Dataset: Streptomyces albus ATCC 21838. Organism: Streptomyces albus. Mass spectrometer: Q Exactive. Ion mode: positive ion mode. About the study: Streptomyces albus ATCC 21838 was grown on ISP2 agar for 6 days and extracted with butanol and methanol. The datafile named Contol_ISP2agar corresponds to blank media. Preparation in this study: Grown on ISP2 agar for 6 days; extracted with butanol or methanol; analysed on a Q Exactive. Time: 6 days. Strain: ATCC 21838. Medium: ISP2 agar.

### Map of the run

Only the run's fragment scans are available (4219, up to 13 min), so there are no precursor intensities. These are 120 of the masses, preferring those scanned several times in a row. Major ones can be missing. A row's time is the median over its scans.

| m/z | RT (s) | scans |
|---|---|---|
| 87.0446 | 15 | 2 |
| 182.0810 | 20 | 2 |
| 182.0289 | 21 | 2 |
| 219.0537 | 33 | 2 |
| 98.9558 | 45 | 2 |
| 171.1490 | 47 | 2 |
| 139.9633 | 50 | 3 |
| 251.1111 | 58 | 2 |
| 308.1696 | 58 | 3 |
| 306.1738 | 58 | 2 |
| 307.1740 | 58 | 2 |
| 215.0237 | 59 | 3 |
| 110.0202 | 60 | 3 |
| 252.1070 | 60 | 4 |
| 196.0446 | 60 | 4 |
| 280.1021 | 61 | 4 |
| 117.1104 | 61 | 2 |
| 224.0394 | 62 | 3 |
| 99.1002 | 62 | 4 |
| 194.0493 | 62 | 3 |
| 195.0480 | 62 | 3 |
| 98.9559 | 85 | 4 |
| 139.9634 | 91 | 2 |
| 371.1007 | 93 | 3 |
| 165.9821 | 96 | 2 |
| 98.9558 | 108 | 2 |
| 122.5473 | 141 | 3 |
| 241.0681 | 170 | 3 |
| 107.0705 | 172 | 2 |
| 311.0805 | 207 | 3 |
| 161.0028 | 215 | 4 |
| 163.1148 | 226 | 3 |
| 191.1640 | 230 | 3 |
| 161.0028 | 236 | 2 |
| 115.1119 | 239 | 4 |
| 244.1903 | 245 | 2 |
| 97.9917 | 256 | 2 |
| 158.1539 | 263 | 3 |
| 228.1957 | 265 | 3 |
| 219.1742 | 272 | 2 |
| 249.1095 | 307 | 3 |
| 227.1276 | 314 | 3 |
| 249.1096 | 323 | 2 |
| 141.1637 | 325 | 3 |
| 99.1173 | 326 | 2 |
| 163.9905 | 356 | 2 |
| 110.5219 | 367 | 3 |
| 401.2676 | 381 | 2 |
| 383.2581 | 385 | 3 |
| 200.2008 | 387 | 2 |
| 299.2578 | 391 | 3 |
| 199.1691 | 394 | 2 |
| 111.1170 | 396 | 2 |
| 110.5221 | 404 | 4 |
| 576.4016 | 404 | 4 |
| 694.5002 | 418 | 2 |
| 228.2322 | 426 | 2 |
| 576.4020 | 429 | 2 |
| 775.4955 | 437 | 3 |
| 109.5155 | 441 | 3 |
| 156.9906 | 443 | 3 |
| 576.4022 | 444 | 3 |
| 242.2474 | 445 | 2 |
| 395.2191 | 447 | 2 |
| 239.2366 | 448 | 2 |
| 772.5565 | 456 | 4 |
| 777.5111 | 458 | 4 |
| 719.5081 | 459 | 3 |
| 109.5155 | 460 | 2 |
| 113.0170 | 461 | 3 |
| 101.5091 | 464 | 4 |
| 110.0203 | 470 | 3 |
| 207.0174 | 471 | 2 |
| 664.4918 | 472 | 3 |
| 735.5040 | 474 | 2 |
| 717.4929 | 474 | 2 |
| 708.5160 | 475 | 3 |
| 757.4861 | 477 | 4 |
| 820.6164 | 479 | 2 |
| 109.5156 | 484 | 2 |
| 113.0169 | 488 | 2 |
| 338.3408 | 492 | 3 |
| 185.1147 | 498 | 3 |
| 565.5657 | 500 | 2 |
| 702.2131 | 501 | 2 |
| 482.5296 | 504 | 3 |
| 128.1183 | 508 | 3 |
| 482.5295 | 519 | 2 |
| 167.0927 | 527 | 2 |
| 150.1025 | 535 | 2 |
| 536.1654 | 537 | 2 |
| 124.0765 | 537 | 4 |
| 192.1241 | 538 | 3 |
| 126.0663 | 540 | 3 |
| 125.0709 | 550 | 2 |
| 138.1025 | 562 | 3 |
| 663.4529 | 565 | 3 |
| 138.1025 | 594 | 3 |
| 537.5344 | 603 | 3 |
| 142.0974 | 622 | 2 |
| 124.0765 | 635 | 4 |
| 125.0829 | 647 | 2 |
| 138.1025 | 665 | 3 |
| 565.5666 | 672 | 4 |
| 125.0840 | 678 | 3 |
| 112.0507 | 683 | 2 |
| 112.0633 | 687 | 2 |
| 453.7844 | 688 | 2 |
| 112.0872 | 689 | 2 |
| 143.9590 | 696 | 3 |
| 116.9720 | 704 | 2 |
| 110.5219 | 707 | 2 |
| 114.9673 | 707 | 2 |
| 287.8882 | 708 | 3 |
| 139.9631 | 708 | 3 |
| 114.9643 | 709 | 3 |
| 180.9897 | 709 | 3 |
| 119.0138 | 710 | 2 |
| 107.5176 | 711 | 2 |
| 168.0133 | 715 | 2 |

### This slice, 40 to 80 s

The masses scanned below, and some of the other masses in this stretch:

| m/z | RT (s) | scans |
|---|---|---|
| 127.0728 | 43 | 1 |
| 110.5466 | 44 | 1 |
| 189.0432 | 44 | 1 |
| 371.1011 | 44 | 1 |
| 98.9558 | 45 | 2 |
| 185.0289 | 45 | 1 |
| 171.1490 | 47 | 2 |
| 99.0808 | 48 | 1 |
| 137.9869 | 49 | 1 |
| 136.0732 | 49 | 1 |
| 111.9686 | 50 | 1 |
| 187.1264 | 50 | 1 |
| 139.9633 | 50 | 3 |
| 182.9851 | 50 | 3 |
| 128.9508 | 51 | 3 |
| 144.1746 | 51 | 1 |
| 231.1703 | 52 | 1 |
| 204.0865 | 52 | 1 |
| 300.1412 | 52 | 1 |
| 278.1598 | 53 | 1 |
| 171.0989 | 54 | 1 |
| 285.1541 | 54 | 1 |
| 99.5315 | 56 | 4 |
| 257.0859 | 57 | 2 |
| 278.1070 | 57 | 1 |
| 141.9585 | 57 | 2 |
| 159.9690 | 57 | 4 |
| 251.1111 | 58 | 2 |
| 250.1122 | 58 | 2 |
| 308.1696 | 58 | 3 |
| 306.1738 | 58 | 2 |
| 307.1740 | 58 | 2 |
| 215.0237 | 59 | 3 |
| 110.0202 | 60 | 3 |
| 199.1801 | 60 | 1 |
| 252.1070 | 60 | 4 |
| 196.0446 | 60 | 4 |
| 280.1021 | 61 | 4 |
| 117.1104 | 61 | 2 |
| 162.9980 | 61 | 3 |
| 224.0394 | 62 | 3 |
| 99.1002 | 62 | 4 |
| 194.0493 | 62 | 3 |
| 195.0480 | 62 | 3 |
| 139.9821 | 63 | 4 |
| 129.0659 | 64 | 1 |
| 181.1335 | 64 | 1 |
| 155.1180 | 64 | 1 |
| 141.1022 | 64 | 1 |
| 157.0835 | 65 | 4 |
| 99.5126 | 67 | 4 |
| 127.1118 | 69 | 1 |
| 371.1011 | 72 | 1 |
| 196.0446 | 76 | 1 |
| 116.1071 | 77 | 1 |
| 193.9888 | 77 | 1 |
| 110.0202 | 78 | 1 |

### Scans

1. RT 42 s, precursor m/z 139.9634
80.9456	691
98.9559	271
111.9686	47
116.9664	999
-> Reads as inorganic or metal-containing ion.

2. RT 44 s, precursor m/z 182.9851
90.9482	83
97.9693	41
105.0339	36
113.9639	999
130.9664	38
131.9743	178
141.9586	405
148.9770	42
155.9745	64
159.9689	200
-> Reads as inorganic or metal-containing ion.

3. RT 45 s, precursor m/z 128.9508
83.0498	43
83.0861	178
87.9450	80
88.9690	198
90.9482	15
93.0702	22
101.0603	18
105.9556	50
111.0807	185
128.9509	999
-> Formula: undetermined. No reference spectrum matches.

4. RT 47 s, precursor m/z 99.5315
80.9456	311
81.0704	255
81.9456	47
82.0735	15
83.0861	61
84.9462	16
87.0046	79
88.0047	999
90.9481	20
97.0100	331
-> Formula: undetermined. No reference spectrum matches.

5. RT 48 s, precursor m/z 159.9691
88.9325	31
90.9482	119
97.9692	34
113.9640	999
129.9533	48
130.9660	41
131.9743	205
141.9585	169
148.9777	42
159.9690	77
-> Reads as inorganic or metal-containing ion.

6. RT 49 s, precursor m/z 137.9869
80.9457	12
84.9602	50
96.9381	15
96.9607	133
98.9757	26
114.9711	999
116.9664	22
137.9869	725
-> Reads as inorganic or metal-containing ion.

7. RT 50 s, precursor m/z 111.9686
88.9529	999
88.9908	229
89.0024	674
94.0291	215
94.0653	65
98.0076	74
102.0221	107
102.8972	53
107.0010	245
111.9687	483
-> Formula: undetermined. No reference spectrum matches.

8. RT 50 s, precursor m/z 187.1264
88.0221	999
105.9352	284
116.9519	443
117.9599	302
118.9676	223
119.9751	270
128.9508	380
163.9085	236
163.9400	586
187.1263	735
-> Ion formula probably C9H19N2S+. This spectrum alone may not be enough to confirm it. Much of the strong signal is not assigned to this ion.

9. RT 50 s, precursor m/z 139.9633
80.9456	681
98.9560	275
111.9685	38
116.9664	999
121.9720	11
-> Reads as inorganic or metal-containing ion.

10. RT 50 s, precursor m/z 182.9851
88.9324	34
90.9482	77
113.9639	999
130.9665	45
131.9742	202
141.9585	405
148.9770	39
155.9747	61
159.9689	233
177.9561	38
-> Reads as inorganic or metal-containing ion.

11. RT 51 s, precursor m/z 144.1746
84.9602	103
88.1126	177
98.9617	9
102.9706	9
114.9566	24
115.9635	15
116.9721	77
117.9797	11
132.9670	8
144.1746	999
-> Losses from the precursor: C4H8 to 88.1126. Fragments with one fitting formula: 88.1126 C5H14N+. Formula: undetermined. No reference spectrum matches.

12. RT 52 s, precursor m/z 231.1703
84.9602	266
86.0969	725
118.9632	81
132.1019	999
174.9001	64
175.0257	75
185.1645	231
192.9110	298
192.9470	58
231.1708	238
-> C11H23N2O3+; most likely C11H22N2O3 as [M+H]+. No structure assigned.
Ranked candidates for C11H22N2O3 [M+H]+: 6% Valylleucine, CC(C)CC(NC(=O)C(N)C(C)C)C(=O)O; 6% ValylIsoleucine, CCC(C)C(NC(=O)C(N)C(C)C)C(=O)O; 88% other

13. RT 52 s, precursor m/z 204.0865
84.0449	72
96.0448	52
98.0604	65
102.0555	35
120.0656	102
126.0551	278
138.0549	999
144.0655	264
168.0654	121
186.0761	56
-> Level 2: N-acetylglucosamine | C8H15NO6 | [M+H-H2O]+ | CC(=O)NC1C(O)OC(CO)C(O)C1O The spectrum does not separate it from N-Acetyl-D-Mannosamine (CC(=O)NC(C=O)C(O)C(O)C(O)CO).

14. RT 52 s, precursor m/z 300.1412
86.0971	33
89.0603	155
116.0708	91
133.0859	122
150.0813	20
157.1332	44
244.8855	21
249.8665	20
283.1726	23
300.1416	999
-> C12H23NNaO6+; most likely C12H23NO6 as [M+Na]+. No structure assigned. Likely class: Organooxygen compounds. This ion alone may not settle the call.

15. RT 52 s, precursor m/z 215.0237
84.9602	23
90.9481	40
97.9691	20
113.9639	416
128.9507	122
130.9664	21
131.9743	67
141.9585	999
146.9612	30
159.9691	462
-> Reads as inorganic or metal-containing ion.

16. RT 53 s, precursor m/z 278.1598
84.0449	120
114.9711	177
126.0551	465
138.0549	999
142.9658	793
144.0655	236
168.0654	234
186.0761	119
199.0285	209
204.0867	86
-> Comes out with scan 14, and the two masses fit one molecule, C12H23NO6, as [M+Na]+ there and [M+H]+ here. So this ion is probably C12H24NO6+.
Ranked candidates for C12H23NO6 [M+H]+: 7% CCCCOC1OC(CO)C(O)C(O)C1NC(C)=O; 6% CCC(C)OC1OC(CO)C(O)C(O)C1NC(C)=O; 87% other

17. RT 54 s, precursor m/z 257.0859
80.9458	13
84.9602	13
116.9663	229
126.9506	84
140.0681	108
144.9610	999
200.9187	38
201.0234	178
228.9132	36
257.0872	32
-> Losses from the precursor: C4H8 to 201.0234. Tentative formulas, best first: C14H19Cl2+, score 0.22. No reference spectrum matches.

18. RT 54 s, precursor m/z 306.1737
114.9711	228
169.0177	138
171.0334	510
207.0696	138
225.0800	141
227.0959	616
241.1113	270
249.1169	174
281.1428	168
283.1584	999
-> Reads as metal adduct ion.

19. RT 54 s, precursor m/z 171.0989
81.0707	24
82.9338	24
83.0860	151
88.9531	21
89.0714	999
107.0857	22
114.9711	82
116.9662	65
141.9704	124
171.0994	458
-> Formula: undetermined. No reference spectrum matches.

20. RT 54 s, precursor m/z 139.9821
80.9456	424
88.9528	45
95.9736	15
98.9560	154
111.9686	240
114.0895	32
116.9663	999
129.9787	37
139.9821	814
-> Reads as inorganic or metal-containing ion.

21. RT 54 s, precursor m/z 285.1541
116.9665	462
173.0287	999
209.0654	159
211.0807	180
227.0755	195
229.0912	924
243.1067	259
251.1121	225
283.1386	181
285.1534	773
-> Losses from the precursor: C3H6 to 243.1067, C4H8 to 229.0912. Formula: undetermined. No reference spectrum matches.

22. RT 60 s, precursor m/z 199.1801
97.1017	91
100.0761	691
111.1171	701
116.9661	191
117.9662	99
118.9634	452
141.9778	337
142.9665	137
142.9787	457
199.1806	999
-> Fragments with one fitting formula: 111.1171 C8H15+, 100.0761 C5H10NO+, 97.1017 C7H13+. Formula: undetermined. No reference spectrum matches.

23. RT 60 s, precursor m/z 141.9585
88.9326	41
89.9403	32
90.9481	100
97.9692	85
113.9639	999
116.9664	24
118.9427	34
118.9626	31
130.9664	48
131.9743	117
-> Reads as inorganic or metal-containing ion.

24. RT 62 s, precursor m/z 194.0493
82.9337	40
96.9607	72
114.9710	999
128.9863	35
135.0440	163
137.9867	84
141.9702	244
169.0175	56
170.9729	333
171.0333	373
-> Reads as iron adduct ion (FeC8H14N2+).

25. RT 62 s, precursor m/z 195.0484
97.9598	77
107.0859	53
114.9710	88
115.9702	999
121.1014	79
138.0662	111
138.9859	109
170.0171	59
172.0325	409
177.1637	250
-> Losses from the precursor: C4H8 to 138.9859. Fragments with one fitting formula: 107.0859 C8H11+. Formula: undetermined. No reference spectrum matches.

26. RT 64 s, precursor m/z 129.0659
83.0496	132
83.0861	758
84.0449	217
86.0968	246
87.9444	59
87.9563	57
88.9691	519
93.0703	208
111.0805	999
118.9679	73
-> Losses from the precursor: CH3NO to 84.0449. Ion formula probably C5H9N2O2+.

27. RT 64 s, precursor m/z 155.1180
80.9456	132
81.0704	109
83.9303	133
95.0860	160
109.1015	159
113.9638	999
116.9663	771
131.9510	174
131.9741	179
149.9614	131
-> Ion formula probably C8H15N2O+. Much of the strong signal is not assigned to this ion.

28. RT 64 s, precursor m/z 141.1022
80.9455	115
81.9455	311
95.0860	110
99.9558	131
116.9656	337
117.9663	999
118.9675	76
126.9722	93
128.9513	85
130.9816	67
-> Ion formula probably C7H13N2O+. Much of the strong signal is not assigned to this ion.

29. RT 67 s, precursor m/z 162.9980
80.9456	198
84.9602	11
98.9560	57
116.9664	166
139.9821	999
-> Reads as inorganic or metal-containing ion.

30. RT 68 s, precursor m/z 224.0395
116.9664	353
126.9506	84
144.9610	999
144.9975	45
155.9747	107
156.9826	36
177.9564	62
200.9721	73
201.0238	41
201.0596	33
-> Reads as inorganic or metal-containing ion.

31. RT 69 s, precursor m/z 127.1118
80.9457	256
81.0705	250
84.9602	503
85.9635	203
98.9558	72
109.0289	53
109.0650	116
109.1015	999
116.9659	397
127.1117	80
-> Losses from the precursor: H2O to 109.1015, C2H6O to 81.0705. Composition C8H15O+; not identified further.

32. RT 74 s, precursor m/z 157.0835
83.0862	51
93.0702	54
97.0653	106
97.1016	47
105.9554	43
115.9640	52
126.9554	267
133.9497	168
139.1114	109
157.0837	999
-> Formula: undetermined. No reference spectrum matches.

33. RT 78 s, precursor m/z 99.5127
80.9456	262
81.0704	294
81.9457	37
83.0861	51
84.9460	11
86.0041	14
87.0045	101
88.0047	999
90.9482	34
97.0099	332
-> Formula: undetermined. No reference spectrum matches.

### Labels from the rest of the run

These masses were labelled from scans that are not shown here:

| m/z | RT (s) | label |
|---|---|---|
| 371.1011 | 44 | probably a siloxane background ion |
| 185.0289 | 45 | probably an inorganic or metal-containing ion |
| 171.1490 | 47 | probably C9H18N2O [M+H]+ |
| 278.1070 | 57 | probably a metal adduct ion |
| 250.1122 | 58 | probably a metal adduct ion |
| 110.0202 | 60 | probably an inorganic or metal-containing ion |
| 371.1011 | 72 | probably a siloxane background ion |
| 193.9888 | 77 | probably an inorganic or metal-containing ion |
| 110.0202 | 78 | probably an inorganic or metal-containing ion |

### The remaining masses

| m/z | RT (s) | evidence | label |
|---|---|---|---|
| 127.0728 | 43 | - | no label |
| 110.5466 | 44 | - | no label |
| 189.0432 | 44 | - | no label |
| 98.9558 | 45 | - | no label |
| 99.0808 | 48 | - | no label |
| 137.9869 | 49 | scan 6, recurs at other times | probably an inorganic or metal-containing ion (perhaps background, or a peak's tail) |
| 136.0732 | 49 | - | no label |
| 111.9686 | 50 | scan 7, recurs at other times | no label (perhaps background, or a peak's tail) |
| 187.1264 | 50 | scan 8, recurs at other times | tentatively C9H19N2S+ (the spectrum may be mixed) (perhaps background, or a peak's tail) |
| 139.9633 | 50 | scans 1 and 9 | probably an inorganic or metal-containing ion |
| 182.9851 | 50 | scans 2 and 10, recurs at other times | probably an inorganic or metal-containing ion (perhaps background, or a peak's tail) |
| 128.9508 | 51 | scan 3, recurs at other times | no label (perhaps background, or a peak's tail) |
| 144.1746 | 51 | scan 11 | no label |
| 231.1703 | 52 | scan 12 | probably C11H22N2O3 [M+H]+ |
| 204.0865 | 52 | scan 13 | putatively N-acetylglucosamine or an isomer, C8H15NO6 [M+H-H2O]+ |
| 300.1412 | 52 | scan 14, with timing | probably [M+Na]+ of the molecule that gives 278.1598 (C12H23NO6) |
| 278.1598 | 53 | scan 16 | probably C12H23NO6 [M+H]+ |
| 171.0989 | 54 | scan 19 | no label |
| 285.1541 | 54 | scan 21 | no label |
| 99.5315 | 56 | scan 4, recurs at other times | no label (perhaps background, or a peak's tail) |
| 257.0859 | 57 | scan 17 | no label |
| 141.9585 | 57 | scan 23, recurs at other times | probably an inorganic or metal-containing ion (perhaps background, or a peak's tail) |
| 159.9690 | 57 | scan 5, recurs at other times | probably an inorganic or metal-containing ion (perhaps background, or a peak's tail) |
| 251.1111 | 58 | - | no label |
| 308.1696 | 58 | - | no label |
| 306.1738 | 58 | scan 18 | probably a metal adduct ion |
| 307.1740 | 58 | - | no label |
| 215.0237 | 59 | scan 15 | probably an inorganic or metal-containing ion |
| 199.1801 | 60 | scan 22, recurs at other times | no label (perhaps background, or a peak's tail) |
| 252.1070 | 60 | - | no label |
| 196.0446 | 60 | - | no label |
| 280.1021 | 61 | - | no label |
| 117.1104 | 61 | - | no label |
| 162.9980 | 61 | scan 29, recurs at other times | probably an inorganic or metal-containing ion (perhaps background, or a peak's tail) |
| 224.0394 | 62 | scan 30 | probably an inorganic or metal-containing ion |
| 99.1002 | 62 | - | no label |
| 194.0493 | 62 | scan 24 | probably an iron adduct ion |
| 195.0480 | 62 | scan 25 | no label |
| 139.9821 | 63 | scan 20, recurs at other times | probably an inorganic or metal-containing ion (perhaps background, or a peak's tail) |
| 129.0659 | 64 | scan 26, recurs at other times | tentatively C5H9N2O2+ (perhaps background, or a peak's tail) |
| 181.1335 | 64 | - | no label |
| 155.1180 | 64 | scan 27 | tentatively C8H15N2O+ (the spectrum may be mixed) |
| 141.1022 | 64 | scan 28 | tentatively C7H13N2O+ (the spectrum may be mixed) |
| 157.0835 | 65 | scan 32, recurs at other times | no label (perhaps background, or a peak's tail) |
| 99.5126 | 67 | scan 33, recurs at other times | no label (perhaps background, or a peak's tail) |
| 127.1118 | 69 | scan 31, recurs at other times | probably C8H15O+ (perhaps background, or a peak's tail) |
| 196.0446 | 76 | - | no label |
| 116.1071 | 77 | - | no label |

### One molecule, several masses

- At 53 s, 2 masses probably come from one molecule, C12H23NO6: 278.1598 [M+H]+ and 300.1412 [M+Na]+.